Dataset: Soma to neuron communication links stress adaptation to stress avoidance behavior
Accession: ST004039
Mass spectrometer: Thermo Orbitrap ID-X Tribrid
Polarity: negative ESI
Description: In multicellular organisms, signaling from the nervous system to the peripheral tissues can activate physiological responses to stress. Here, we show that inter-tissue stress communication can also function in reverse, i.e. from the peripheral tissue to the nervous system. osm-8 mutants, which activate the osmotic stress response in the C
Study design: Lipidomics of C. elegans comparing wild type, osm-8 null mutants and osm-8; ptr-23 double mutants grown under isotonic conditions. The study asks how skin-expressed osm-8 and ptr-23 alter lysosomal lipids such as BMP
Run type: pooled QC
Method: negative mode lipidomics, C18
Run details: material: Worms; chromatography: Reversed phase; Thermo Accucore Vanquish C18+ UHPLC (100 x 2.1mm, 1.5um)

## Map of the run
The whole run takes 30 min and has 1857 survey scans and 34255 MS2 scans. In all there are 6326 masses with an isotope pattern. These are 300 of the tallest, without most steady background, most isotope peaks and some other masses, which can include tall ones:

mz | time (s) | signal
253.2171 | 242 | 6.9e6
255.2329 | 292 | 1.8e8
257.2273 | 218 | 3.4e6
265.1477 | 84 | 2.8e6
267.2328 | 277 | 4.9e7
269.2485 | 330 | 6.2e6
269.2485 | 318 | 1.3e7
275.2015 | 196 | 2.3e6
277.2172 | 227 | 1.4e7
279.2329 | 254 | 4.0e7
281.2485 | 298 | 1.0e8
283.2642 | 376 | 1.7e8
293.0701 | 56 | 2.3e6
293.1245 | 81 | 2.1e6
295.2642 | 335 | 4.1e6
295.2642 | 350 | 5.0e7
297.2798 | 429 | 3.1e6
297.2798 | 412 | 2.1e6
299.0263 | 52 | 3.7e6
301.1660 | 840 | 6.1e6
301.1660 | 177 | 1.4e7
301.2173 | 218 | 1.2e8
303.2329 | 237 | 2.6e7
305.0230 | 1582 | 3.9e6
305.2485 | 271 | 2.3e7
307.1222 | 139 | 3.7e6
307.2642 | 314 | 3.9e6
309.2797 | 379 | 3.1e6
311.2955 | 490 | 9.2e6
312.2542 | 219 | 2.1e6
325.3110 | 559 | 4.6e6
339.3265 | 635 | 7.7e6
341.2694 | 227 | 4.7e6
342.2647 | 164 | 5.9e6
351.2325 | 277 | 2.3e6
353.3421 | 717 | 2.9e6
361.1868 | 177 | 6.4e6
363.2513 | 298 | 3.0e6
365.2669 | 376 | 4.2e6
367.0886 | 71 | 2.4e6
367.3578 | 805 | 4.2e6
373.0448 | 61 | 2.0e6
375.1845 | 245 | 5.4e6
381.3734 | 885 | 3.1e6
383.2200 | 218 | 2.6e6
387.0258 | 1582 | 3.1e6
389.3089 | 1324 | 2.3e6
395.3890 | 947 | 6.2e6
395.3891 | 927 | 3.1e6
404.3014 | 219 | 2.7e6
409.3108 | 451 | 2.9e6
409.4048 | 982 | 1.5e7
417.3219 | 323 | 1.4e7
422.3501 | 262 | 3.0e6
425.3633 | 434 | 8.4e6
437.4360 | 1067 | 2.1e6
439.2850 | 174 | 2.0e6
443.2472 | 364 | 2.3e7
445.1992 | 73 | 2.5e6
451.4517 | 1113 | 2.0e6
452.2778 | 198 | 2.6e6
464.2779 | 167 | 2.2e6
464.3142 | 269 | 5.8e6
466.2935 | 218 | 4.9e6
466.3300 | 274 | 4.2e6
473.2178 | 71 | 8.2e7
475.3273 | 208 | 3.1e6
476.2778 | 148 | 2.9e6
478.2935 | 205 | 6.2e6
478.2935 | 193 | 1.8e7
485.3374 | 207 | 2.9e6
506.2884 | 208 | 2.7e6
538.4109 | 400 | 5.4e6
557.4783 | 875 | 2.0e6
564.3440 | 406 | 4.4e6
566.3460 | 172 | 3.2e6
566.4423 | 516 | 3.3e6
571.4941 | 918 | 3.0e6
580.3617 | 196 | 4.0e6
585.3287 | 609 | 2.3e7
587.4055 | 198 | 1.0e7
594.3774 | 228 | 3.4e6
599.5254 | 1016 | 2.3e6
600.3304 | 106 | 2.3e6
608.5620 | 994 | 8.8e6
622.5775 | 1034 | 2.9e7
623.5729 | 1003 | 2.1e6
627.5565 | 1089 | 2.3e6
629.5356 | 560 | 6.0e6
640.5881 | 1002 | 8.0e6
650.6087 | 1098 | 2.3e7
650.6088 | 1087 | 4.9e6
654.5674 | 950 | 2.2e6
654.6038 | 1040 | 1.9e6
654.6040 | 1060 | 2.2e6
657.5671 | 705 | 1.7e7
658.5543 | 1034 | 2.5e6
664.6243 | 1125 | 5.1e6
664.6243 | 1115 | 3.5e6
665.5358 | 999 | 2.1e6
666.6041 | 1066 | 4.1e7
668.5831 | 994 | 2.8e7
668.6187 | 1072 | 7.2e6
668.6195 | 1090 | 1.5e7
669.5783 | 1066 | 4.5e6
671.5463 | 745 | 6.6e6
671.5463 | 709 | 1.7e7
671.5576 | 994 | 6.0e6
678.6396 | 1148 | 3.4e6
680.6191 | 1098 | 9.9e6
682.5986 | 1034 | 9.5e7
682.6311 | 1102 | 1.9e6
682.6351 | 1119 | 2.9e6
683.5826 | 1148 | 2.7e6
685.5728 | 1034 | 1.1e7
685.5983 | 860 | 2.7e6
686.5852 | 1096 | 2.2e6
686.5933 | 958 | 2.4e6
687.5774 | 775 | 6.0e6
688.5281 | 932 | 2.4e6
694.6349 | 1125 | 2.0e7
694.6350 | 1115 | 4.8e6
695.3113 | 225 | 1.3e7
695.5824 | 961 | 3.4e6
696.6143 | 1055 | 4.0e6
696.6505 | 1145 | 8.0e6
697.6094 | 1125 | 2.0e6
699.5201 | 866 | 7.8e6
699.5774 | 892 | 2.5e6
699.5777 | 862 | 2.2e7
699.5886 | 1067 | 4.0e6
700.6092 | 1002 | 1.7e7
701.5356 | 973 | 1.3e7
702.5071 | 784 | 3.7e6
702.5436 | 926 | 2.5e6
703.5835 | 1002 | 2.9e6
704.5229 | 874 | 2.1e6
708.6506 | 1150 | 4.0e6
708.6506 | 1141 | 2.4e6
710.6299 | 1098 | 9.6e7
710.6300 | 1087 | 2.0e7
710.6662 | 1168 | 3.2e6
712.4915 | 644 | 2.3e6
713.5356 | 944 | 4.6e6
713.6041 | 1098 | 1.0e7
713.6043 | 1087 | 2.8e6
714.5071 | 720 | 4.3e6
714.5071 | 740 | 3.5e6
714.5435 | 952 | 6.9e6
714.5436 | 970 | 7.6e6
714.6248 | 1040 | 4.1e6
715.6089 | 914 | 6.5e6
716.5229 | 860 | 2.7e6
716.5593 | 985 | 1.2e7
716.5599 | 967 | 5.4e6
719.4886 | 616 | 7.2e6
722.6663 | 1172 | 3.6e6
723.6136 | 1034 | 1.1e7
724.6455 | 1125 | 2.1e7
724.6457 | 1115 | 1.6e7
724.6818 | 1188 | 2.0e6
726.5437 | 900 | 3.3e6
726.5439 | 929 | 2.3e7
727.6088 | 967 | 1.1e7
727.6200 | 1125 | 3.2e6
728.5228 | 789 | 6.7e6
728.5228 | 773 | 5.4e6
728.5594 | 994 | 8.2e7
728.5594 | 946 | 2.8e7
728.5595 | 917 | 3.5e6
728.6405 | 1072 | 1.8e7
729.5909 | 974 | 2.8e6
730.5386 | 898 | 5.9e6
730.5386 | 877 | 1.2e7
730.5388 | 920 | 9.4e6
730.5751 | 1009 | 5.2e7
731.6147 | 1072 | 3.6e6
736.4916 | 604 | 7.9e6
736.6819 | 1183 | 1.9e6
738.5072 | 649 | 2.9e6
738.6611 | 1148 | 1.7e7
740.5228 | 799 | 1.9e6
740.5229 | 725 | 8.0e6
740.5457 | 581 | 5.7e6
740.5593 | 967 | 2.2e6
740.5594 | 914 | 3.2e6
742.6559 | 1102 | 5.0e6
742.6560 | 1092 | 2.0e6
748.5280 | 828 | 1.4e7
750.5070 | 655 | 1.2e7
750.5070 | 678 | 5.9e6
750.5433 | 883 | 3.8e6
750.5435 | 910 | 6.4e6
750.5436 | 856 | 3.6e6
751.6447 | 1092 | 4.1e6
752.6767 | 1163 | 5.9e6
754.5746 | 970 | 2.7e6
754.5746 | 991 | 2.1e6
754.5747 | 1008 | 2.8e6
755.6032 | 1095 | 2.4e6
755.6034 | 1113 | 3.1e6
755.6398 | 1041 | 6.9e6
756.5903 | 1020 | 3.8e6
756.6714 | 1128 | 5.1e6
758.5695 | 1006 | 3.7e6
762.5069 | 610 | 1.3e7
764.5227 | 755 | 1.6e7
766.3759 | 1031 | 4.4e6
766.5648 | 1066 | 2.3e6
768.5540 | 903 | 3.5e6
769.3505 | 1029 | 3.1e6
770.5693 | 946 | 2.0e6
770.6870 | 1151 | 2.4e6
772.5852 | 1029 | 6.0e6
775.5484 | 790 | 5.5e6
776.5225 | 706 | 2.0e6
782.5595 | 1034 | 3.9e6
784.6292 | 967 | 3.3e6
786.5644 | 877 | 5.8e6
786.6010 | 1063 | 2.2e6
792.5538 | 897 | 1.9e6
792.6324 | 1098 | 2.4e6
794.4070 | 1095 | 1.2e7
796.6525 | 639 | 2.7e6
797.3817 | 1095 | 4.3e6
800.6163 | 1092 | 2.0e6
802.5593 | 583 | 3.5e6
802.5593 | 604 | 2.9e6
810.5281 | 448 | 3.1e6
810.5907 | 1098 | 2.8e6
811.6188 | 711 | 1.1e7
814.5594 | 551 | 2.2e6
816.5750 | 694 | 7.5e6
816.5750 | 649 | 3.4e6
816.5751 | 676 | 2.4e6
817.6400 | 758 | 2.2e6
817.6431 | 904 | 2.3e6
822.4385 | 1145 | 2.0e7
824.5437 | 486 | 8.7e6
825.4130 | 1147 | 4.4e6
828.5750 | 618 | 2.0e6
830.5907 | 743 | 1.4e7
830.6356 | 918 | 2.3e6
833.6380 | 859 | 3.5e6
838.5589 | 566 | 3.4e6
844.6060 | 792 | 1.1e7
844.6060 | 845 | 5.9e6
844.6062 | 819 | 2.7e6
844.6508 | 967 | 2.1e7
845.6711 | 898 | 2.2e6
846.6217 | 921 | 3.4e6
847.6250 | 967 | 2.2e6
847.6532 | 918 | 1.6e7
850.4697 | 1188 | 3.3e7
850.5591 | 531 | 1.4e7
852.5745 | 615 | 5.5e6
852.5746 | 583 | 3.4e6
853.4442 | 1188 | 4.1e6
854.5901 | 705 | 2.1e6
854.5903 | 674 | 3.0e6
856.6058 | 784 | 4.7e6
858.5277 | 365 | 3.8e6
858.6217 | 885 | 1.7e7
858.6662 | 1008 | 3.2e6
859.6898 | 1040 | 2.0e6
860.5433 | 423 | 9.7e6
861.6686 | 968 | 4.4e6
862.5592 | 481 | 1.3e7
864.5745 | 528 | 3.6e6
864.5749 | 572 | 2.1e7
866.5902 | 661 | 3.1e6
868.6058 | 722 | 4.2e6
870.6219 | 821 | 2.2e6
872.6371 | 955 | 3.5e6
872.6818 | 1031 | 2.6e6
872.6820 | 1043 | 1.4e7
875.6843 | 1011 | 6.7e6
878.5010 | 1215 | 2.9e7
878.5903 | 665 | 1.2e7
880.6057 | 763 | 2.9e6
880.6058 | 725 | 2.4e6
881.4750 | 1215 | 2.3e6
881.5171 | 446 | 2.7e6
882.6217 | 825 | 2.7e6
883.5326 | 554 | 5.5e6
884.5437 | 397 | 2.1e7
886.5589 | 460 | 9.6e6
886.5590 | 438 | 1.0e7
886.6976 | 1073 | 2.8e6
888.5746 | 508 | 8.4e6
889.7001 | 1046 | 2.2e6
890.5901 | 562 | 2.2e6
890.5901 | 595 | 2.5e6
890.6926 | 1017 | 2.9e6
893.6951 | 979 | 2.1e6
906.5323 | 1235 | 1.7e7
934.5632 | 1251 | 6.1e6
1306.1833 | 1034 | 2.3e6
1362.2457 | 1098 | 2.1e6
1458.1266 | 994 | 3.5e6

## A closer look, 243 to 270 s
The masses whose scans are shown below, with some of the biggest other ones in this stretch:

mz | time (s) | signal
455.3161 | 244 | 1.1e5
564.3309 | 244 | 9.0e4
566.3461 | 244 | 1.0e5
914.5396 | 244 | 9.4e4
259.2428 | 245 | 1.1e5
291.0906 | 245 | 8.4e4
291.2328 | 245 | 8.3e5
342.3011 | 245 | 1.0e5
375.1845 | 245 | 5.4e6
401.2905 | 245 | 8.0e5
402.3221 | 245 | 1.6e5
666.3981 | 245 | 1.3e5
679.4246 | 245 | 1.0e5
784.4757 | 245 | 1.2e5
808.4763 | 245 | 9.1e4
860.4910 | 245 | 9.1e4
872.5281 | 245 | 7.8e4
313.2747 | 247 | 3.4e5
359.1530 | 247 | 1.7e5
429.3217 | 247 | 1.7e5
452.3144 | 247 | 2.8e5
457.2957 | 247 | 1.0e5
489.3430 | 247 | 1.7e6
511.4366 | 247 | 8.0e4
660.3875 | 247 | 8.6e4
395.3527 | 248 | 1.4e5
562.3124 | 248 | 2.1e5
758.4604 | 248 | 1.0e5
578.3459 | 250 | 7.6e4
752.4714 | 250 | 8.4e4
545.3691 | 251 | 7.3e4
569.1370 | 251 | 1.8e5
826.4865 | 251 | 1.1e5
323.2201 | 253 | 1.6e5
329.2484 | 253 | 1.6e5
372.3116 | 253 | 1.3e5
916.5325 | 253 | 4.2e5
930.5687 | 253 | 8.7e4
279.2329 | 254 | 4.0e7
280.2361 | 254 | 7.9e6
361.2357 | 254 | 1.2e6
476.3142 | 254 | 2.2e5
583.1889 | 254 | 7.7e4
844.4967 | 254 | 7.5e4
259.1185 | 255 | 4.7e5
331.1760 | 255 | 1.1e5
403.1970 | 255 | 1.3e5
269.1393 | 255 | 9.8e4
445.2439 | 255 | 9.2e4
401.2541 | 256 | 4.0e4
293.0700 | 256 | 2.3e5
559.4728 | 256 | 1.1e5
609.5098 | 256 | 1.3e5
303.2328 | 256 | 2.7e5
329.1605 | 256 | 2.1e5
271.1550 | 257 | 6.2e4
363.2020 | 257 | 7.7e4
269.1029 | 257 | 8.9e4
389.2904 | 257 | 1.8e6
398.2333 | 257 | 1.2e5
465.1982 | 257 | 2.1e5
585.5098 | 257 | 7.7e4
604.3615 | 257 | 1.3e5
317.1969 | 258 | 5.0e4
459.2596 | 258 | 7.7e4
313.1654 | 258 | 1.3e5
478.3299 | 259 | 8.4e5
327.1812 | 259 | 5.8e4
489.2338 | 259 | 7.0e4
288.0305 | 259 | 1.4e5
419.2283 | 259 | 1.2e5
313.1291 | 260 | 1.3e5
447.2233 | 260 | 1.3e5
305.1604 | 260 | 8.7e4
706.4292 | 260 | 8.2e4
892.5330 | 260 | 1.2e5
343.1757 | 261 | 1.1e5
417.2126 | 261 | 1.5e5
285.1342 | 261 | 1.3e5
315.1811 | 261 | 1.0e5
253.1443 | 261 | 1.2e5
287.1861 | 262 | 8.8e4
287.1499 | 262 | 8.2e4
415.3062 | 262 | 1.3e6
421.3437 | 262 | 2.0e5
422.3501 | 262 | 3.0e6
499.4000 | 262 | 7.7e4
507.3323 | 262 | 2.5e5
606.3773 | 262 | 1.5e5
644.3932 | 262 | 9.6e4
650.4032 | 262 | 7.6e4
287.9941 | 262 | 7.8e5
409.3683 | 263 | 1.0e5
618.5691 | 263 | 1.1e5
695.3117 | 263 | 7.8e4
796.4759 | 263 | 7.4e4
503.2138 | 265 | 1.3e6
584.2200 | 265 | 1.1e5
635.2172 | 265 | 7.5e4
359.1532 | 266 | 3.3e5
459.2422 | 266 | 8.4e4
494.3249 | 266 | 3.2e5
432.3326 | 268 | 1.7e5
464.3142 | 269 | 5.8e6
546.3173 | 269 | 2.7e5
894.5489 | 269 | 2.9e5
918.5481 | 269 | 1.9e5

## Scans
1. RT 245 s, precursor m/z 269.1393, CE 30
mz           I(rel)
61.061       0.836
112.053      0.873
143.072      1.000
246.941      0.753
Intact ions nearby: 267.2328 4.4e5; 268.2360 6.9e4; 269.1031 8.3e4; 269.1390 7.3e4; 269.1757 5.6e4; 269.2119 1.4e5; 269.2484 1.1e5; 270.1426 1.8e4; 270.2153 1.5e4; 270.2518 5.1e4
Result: Best ion formula, uncertain: C14H21O5-. The spectrum may be mixed.
Peak formulas, by exact mass: 143.072 = C7H11O3-

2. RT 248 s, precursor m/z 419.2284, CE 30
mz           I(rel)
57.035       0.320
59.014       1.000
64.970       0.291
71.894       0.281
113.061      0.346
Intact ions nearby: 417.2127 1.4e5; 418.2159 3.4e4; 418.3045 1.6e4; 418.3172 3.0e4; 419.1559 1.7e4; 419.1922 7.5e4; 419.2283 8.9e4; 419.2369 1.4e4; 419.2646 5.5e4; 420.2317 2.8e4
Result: Best ion formula, uncertain: C20H35O9-. The spectrum may be mixed.
Peak formulas, by exact mass: 113.061 = C6H9O2-; 59.014 = C2H3O2-; 57.035 = C3H5O-

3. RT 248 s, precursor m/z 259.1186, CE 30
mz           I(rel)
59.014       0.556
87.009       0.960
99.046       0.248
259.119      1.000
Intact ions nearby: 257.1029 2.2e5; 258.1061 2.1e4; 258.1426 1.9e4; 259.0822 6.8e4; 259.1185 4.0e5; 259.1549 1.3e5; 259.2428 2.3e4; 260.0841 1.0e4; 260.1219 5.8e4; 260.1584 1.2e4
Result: Ion C12H19O6-, likely [M+HCOO]- of C11H18O4; structure open.
Peak formulas, by exact mass: 259.119 = C12H19O6- precursor; 99.046 = C5H7O2-; 87.009 = C3H3O3-; 59.014 = C2H3O2-

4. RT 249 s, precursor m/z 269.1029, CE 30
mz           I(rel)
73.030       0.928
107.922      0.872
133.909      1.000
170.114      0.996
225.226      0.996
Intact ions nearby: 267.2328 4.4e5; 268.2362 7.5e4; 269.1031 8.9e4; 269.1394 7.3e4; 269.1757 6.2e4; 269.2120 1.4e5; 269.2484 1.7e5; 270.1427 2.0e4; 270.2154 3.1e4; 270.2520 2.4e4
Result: Best ion formula, uncertain: C13H17O6-. This scan alone may not settle the call. The spectrum may be mixed.

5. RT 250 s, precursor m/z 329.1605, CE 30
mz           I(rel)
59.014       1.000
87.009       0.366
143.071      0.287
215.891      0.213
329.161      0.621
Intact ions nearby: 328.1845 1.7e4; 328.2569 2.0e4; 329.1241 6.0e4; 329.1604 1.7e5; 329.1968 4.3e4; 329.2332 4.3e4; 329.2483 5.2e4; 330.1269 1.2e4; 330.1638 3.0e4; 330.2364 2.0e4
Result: Best ion formula, uncertain: C16H25O7-. This scan alone may not settle the call. The spectrum may be mixed.
Peak formulas, by exact mass: 329.161 = C16H25O7- precursor; 143.071 = C7H11O3-; 87.009 = C3H3O3-; 59.014 = C2H3O2-

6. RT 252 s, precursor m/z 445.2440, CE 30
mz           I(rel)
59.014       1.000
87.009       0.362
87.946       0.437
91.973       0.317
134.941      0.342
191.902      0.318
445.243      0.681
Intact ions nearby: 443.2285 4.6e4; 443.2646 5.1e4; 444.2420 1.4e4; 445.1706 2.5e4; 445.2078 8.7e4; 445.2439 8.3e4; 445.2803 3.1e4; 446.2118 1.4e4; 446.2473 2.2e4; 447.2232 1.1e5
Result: Best ion formula, uncertain: C22H37O9-. This scan alone may not settle the call. The spectrum may be mixed.

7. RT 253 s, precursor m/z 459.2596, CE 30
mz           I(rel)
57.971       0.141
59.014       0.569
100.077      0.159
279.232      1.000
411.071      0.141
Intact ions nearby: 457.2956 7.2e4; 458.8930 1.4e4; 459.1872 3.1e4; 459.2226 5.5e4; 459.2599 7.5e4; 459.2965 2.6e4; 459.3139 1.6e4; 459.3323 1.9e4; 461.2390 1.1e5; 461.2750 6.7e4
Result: Best ion formula, uncertain: C23H39O9-. This ion alone may not settle the call. The spectrum may be mixed.
Peak formulas, by exact mass: 279.232 = C18H31O2-; 59.014 = C2H3O2-

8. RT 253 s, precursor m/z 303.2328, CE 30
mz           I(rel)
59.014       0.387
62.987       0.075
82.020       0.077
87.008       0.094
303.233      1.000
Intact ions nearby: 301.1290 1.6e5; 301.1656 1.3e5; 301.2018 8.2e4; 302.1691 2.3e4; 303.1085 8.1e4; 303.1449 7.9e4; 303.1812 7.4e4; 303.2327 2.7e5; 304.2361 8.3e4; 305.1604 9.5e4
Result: Ion C20H31O2-, likely [M-H]- of C20H32O2; structure open. This scan alone may not settle the call.
Peak formulas, by exact mass: 303.233 = C20H31O2- precursor; 59.014 = C2H3O2-

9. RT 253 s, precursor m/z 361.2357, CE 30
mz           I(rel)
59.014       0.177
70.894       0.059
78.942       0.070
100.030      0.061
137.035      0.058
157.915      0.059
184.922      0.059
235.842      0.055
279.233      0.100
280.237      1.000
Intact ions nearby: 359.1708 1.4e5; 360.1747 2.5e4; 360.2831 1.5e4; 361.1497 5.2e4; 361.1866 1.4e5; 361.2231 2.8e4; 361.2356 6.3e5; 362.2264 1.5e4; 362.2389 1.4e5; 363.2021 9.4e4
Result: Not annotated.

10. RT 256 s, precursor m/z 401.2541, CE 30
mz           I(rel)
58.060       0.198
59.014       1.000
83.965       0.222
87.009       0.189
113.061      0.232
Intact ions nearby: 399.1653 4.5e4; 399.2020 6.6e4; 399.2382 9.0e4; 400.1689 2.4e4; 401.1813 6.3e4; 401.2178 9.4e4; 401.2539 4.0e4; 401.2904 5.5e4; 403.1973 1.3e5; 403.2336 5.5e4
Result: Best ion formula, uncertain: C21H37O7-. The spectrum may be mixed.
Peak formulas, by exact mass: 113.061 = C6H9O2-; 87.009 = C3H3O3-; 59.014 = C2H3O2-

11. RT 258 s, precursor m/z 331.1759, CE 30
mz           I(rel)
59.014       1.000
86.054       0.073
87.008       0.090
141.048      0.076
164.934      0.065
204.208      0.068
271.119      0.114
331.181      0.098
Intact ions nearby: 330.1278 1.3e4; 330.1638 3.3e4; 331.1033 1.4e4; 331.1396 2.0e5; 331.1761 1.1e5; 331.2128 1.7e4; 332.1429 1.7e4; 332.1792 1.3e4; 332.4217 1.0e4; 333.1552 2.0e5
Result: Composition C16H27O7-; not identified further.
Peak formulas, by exact mass: 271.119 = C13H19O6- (C3H8O lost); 87.008 = C3H3O3-; 59.014 = C2H3O2-

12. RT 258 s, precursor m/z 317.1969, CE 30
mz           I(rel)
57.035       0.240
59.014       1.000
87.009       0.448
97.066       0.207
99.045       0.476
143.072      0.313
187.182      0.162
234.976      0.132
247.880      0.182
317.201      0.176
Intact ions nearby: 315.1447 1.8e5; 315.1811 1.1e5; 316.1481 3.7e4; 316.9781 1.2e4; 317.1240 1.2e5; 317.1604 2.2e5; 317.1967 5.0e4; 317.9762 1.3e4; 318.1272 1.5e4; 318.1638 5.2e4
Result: Composition C16H29O6-; not identified further.
Peak formulas, by exact mass: 317.201 = C16H29O6- precursor; 143.072 = C7H11O3-; 99.045 = C5H7O2-; 97.066 = C6H9O-; 87.009 = C3H3O3-; 59.014 = C2H3O2-; 57.035 = C3H5O-

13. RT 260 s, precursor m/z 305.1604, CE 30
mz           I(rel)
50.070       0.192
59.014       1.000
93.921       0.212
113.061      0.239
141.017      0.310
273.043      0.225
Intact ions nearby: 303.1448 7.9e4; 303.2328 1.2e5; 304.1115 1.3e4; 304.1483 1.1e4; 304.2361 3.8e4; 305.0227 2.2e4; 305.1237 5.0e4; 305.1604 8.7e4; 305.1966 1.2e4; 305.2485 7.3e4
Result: Best ion formula, uncertain: C14H25O7-. This scan alone may not settle the call. The spectrum may be mixed.
Peak formulas, by exact mass: 113.061 = C6H9O2-; 59.014 = C2H3O2-

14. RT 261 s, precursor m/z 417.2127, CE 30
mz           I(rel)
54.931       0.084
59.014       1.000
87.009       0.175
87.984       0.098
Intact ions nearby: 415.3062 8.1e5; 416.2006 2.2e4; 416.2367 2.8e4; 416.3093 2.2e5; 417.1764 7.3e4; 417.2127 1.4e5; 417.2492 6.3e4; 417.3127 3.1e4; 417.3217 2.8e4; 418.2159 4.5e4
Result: Composition C20H33O9-; not identified further. This scan alone may not settle the call. The spectrum may be mixed.
Peak formulas, by exact mass: 87.009 = C3H3O3-; 59.014 = C2H3O2-

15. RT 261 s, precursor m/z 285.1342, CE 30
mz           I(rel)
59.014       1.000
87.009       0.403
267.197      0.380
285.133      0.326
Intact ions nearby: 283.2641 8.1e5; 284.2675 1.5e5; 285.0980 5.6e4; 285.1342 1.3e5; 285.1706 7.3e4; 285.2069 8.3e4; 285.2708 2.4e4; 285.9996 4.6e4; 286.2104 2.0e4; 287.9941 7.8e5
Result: Best ion formula, uncertain: C14H21O6-. The spectrum may be mixed.
Peak formulas, by exact mass: 285.133 = C14H21O6- precursor; 87.009 = C3H3O3-; 59.014 = C2H3O2-

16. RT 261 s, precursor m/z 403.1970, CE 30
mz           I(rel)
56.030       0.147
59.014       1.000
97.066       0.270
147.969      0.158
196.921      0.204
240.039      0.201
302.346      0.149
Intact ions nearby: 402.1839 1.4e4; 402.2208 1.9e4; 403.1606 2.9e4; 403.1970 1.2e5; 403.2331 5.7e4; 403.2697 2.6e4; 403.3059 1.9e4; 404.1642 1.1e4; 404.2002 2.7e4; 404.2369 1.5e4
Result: Best ion formula, uncertain: C19H31O9-. The spectrum may be mixed.
Peak formulas, by exact mass: 97.066 = C6H9O-; 59.014 = C2H3O2-

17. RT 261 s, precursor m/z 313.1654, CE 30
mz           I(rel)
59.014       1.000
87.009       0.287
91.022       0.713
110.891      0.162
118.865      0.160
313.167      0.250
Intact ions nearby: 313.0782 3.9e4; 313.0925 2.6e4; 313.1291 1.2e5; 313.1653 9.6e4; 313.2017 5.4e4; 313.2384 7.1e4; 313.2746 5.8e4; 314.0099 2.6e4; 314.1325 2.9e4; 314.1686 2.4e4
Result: Best ion formula, uncertain: C16H25O6-. The spectrum may be mixed.
Peak formulas, by exact mass: 313.167 = C16H25O6- precursor; 87.009 = C3H3O3-; 59.014 = C2H3O2-

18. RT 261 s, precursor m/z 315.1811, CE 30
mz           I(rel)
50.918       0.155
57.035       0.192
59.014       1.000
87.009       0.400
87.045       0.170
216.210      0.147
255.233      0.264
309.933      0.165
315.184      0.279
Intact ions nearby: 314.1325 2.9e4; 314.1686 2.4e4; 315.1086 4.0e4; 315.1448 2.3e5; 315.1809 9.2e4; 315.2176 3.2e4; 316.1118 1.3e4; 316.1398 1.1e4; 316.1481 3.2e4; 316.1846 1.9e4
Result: Best ion formula, uncertain: C16H27O6-. The spectrum may be mixed.
Peak formulas, by exact mass: 315.184 = C16H27O6- precursor; 87.045 = C4H7O2-; 87.009 = C3H3O3-; 59.014 = C2H3O2-; 57.035 = C3H5O-

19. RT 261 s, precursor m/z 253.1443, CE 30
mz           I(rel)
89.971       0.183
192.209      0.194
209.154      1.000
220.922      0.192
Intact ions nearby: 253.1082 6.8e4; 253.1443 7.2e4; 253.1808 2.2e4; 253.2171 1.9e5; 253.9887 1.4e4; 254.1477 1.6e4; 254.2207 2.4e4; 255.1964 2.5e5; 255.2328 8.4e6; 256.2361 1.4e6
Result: Ion C14H21O4-, likely [M-H]- of C14H22O4; structure open. The spectrum may be mixed.
Ranked candidates for C14H22O4 [M-H]-: C=C1C(=O)OC(CCCCCCCC)C1C(=O)O (26%); 4-methyl-2-octyl-5-oxo-2H-furan-3-carboxylic acid, CCCCCCCCC1OC(=O)C(C)=C1C(=O)O (3%); other (71%)
Peak formulas, by exact mass: 209.154 = C13H21O2- (CO2 lost)

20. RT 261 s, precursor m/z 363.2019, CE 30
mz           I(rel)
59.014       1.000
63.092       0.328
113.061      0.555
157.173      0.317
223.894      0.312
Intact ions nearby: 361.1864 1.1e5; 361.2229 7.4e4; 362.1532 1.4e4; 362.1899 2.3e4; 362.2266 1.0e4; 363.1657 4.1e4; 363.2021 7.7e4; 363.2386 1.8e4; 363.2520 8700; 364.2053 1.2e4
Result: Best ion formula, uncertain: C17H31O8-.
Peak formulas, by exact mass: 113.061 = C6H9O2-; 59.014 = C2H3O2-

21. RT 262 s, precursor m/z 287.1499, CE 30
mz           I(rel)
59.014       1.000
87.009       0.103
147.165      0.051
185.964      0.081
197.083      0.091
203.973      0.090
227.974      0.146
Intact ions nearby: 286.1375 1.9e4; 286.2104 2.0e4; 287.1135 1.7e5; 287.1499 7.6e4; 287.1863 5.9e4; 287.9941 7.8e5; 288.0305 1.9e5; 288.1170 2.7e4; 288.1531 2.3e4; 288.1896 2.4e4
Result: Best ion formula, uncertain: C14H23O6-. The spectrum may be mixed.
Peak formulas, by exact mass: 87.009 = C3H3O3-; 59.014 = C2H3O2-

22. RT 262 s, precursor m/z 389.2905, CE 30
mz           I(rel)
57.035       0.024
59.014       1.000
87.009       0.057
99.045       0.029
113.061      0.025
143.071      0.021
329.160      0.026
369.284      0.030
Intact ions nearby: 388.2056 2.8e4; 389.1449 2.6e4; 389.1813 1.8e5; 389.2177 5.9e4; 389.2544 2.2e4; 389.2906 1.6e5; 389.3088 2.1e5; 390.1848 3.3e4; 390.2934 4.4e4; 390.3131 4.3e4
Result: Composition C21H41O6-; not identified further. This scan alone may not settle the call. The spectrum may be mixed.
Peak formulas, by exact mass: 87.009 = C3H3O3-; 59.014 = C2H3O2-

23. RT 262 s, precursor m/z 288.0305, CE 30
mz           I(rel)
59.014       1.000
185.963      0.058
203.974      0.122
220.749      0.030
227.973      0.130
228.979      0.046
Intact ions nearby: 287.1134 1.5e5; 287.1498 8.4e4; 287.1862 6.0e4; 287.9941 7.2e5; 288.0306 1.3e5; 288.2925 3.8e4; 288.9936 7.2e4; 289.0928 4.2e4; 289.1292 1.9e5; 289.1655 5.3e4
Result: Tentative formulas, best first: C11H12Cl2N3O2- 0.55. The first would be C11H13Cl2N3O2 as [M-H]-. If C11H12Cl2N3O2-: assigned ions: 227.973 C8H4Cl2N3O-, 203.974 C6H4Cl2N3O-, 185.963 C6H2Cl2N3-, 59.014 C2H3O2-. The spectrum may be mixed.

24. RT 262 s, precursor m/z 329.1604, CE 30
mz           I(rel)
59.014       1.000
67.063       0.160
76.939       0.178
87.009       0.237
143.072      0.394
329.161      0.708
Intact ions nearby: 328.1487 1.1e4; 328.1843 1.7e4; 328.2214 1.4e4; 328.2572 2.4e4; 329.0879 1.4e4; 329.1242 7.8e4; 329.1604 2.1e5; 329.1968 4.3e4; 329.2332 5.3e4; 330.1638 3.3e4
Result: Best ion formula, uncertain: C16H25O7-. This scan alone may not settle the call.
Peak formulas, by exact mass: 329.161 = C16H25O7- precursor; 143.072 = C7H11O3-; 87.009 = C3H3O3-; 59.014 = C2H3O2-

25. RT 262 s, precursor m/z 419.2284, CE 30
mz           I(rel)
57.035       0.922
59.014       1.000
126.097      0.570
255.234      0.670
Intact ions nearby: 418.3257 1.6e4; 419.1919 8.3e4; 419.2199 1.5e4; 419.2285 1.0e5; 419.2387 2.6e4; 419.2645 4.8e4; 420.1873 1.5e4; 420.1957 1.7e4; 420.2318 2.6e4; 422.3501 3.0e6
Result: Best ion formula, uncertain: C20H35O9-. The spectrum may be mixed.
Peak formulas, by exact mass: 59.014 = C2H3O2-; 57.035 = C3H5O-

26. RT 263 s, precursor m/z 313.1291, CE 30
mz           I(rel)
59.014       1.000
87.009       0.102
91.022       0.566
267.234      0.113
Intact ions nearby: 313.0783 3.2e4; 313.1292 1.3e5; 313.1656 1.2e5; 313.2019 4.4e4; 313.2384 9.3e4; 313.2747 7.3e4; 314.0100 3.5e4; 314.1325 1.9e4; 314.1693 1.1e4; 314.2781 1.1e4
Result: Best ion formula, uncertain: C15H21O7-. This scan alone may not settle the call. The spectrum may be mixed.
Peak formulas, by exact mass: 87.009 = C3H3O3-; 59.014 = C2H3O2-

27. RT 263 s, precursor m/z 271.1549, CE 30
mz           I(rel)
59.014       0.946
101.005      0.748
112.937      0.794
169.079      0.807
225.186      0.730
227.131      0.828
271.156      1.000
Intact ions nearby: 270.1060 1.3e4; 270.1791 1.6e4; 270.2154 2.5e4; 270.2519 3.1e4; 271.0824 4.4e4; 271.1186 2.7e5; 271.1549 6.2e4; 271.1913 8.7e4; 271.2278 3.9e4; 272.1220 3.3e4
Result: Best ion formula, uncertain: C14H23O5-. This scan alone may not settle the call. The spectrum may be mixed.

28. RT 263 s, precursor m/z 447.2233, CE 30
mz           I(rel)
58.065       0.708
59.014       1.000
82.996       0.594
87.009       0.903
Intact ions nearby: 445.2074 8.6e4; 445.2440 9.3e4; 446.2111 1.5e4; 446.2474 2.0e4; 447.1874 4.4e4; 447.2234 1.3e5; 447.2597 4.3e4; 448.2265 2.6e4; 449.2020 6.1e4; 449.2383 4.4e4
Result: Best ion formula, uncertain: C21H35O10-.
Peak formulas, by exact mass: 87.009 = C3H3O3-; 59.014 = C2H3O2-

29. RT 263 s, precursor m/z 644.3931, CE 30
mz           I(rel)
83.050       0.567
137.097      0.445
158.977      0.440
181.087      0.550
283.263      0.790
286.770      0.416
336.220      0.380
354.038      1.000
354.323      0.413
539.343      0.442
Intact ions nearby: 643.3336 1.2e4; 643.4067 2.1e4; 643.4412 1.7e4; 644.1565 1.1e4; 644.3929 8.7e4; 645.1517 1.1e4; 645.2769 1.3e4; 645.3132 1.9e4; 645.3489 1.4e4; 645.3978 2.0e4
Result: Best ion formula, uncertain: C33H59NO9P-. This scan alone may not settle the call.

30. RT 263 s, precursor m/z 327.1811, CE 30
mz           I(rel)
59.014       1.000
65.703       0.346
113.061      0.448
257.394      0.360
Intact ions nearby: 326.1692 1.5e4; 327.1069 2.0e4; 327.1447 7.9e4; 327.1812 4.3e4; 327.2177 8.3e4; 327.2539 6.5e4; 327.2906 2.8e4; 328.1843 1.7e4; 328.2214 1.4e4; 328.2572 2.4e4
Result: Best ion formula, uncertain: C17H27O6-. The spectrum may be mixed.
Peak formulas, by exact mass: 113.061 = C6H9O2-; 59.014 = C2H3O2-

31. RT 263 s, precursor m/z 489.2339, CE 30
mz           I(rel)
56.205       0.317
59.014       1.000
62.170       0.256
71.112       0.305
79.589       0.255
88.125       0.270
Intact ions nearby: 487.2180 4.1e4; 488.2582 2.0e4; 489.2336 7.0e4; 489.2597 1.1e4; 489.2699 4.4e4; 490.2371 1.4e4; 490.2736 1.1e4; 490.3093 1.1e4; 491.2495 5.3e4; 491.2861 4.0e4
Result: Best ion formula, uncertain: C23H37O11-. This scan alone may not settle the call. Some main peaks are unassigned, so the spectrum may be mixed.

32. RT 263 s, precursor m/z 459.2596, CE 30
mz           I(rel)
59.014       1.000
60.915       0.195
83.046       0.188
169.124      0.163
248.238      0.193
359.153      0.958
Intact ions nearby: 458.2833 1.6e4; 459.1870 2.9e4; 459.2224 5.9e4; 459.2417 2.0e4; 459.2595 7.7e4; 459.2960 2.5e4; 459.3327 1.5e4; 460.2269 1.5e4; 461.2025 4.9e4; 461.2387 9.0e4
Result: Best ion formula, uncertain: C23H39O9-. This ion alone may not settle the call. Some main peaks are unassigned, so the spectrum may be mixed. The spectrum may be mixed.

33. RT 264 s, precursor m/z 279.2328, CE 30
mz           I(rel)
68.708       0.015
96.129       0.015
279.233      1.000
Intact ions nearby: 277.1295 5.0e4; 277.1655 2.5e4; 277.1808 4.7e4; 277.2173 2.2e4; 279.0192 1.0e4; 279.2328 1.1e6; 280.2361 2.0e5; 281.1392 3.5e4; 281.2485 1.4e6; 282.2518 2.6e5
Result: Best ion formula, uncertain: C18H31O2-. This scan alone may not settle the call.

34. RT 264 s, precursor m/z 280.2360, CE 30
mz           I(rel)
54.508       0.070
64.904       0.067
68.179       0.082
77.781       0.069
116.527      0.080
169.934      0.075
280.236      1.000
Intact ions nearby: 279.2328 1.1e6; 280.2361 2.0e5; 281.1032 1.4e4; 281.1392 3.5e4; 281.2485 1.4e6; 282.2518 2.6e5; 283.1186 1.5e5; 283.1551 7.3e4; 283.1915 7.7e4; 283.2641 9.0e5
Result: Best ion formula, uncertain: C18H31O2-. The selected precursor is its M+1 isotope peak.

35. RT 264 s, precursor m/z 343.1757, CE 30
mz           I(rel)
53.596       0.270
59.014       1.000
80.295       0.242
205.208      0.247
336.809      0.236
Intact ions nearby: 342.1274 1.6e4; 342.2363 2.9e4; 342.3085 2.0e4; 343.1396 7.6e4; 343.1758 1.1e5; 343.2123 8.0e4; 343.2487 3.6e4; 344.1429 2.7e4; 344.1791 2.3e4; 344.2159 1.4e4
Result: Best ion formula, uncertain: C17H27O7-. The spectrum may be mixed.
Peak formulas, by exact mass: 59.014 = C2H3O2-

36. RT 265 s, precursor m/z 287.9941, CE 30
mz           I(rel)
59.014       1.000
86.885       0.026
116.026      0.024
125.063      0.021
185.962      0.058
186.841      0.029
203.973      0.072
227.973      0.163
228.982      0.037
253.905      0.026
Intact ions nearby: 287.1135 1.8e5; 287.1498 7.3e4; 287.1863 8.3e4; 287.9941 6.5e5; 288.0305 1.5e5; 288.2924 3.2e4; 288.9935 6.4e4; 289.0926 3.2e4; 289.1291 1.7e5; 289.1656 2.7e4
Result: Losses from the precursor: C2H4O2 to 227.973. Tentative formulas, best first: C8H8N3O5P2- 0.67; C6H11NO8PS- 0.10. The first would be C8H9N3O5P2 as [M-H]-. If C8H8N3O5P2-: fragment formulas: 227.973 C6H4N3O3P2-, 203.973 C4H4N3O3P2-, 59.014 C2H3O2-.

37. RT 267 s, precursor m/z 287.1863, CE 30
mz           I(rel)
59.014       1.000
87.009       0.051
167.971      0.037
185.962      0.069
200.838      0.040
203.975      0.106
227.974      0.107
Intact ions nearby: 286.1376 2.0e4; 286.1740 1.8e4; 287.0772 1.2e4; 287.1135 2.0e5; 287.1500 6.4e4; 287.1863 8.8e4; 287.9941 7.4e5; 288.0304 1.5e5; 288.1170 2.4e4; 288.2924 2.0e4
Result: Composition C15H27O5-; not identified further. This scan alone may not settle the call. The spectrum may be mixed.
Peak formulas, by exact mass: 87.009 = C3H3O3-; 59.014 = C2H3O2-

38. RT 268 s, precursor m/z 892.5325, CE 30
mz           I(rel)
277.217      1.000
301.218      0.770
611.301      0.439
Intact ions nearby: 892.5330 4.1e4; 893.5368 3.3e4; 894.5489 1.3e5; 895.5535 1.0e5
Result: Best ion formula, uncertain: C48H79NO12P-.
Peak formulas, by exact mass: 611.301 = C31H48O10P-; 301.218 = C20H29O2-; 277.217 = C18H29O2-

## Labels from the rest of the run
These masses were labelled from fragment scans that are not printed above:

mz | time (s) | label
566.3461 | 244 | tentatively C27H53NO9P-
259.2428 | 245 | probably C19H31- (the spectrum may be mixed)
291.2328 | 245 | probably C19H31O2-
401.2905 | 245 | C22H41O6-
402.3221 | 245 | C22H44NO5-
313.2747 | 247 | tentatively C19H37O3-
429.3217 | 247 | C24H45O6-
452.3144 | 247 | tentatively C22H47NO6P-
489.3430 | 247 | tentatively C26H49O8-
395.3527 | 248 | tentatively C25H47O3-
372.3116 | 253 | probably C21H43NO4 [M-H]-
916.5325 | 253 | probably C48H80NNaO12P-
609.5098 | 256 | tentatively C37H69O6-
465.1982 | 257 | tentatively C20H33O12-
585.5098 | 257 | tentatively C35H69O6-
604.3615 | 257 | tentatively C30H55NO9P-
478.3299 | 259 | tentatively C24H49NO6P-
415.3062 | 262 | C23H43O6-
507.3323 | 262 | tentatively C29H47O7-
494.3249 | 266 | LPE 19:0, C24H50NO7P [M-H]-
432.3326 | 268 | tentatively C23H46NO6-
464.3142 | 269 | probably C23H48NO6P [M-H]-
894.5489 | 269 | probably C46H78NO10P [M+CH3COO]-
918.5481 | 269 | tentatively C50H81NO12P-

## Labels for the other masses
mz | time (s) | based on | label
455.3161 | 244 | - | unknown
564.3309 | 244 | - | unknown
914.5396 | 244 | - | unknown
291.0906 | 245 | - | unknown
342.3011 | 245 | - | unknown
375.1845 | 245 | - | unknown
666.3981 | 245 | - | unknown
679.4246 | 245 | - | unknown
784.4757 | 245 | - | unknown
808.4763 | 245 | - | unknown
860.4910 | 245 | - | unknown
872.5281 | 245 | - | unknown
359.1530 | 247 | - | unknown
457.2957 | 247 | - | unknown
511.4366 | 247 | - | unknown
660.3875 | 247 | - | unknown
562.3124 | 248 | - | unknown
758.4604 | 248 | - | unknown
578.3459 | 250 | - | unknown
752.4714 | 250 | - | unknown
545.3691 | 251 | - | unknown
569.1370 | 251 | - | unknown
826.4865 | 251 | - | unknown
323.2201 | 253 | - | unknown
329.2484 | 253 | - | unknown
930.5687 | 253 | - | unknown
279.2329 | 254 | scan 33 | tentatively C18H31O2-, which with 361.2357 and 559.4728 fits [M-H]- of C18H32O2
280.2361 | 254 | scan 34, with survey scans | probably an isotope peak of 279.2329
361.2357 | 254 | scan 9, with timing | probably [M-H+CH3COONa]- of the molecule that gives 279.2329 (tentatively C18H32O2)
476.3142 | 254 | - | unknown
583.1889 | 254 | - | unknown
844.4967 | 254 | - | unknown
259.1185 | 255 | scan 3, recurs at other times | probably C11H18O4 [M+HCOO]- (perhaps background, or a peak's tail)
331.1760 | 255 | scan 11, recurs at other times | C16H27O7- (perhaps background, or a peak's tail)
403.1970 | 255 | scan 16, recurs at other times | tentatively C19H31O9- (the spectrum may be mixed) (perhaps background, or a peak's tail)
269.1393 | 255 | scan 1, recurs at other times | tentatively C14H21O5- (the spectrum may be mixed) (perhaps background, or a peak's tail)
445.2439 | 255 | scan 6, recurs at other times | tentatively C22H37O9- (the spectrum may be mixed) (perhaps background, or a peak's tail)
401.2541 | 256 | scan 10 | tentatively C21H37O7- (the spectrum may be mixed)
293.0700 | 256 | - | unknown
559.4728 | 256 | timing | probably [2M-H]- of the molecule that gives 279.2329 (tentatively C18H32O2)
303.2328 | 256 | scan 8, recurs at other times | probably C20H32O2 [M-H]- (perhaps background, or a peak's tail)
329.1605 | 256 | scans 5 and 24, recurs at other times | tentatively C16H25O7- (the spectrum may be mixed) (perhaps background, or a peak's tail)
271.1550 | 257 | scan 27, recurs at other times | tentatively C14H23O5- (the spectrum may be mixed) (perhaps background, or a peak's tail)
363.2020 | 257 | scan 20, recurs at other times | tentatively C17H31O8- (perhaps background, or a peak's tail)
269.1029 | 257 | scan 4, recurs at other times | tentatively C13H17O6- (the spectrum may be mixed) (perhaps background, or a peak's tail)
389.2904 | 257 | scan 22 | probably C21H41O6- (the spectrum may be mixed)
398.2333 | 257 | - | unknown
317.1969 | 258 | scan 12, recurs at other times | C16H29O6- (perhaps background, or a peak's tail)
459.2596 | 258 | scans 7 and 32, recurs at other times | tentatively C23H39O9- (the spectrum may be mixed) (perhaps background, or a peak's tail)
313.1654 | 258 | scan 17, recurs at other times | tentatively C16H25O6- (the spectrum may be mixed) (perhaps background, or a peak's tail)
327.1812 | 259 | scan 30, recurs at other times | tentatively C17H27O6- (the spectrum may be mixed) (perhaps background, or a peak's tail)
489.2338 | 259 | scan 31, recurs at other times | tentatively C23H37O11- (the spectrum may be mixed) (perhaps background, or a peak's tail)
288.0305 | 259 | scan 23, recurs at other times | unknown (perhaps background, or a peak's tail)
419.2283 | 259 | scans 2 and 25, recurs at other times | tentatively C20H35O9- (the spectrum may be mixed) (perhaps background, or a peak's tail)
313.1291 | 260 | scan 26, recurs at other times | tentatively C15H21O7- (the spectrum may be mixed) (perhaps background, or a peak's tail)
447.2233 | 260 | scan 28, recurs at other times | tentatively C21H35O10- (perhaps background, or a peak's tail)
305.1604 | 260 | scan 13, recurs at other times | tentatively C14H25O7- (the spectrum may be mixed) (perhaps background, or a peak's tail)
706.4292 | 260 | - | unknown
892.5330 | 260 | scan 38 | tentatively C48H79NO12P-
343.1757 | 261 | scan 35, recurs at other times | tentatively C17H27O7- (the spectrum may be mixed) (perhaps background, or a peak's tail)
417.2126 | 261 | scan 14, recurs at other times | probably C20H33O9- (the spectrum may be mixed) (perhaps background, or a peak's tail)
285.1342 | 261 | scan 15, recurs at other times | tentatively C14H21O6- (the spectrum may be mixed) (perhaps background, or a peak's tail)
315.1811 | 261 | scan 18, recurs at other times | tentatively C16H27O6- (the spectrum may be mixed) (perhaps background, or a peak's tail)
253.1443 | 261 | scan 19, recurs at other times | probably C14H22O4 [M-H]- (the spectrum may be mixed) (perhaps background, or a peak's tail)
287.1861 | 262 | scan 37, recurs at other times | probably C15H27O5- (the spectrum may be mixed) (perhaps background, or a peak's tail)
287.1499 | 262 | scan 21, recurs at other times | tentatively C14H23O6- (the spectrum may be mixed) (perhaps background, or a peak's tail)
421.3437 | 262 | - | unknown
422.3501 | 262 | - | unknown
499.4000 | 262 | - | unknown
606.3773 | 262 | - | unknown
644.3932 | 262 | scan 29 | tentatively C33H59NO9P-
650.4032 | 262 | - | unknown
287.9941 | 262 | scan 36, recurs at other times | unknown (perhaps background, or a peak's tail)
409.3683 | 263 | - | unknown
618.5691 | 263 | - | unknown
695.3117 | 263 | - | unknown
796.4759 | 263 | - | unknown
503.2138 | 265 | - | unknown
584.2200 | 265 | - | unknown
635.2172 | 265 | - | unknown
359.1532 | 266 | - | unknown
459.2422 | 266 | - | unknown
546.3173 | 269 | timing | probably [M-H+CH3COONa]- of the molecule that gives 464.3142 (C23H48NO6P)

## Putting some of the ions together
- At 254 s, 3 masses probably come from one molecule, C18H32O2: 279.2329 [M-H]-, 361.2357 [M-H+CH3COONa]- and 559.4728 [2M-H]-.
- At 269 s, 2 masses probably come from one molecule, C23H48NO6P: 464.3142 [M-H]- and 546.3173 [M-H+CH3COONa]-.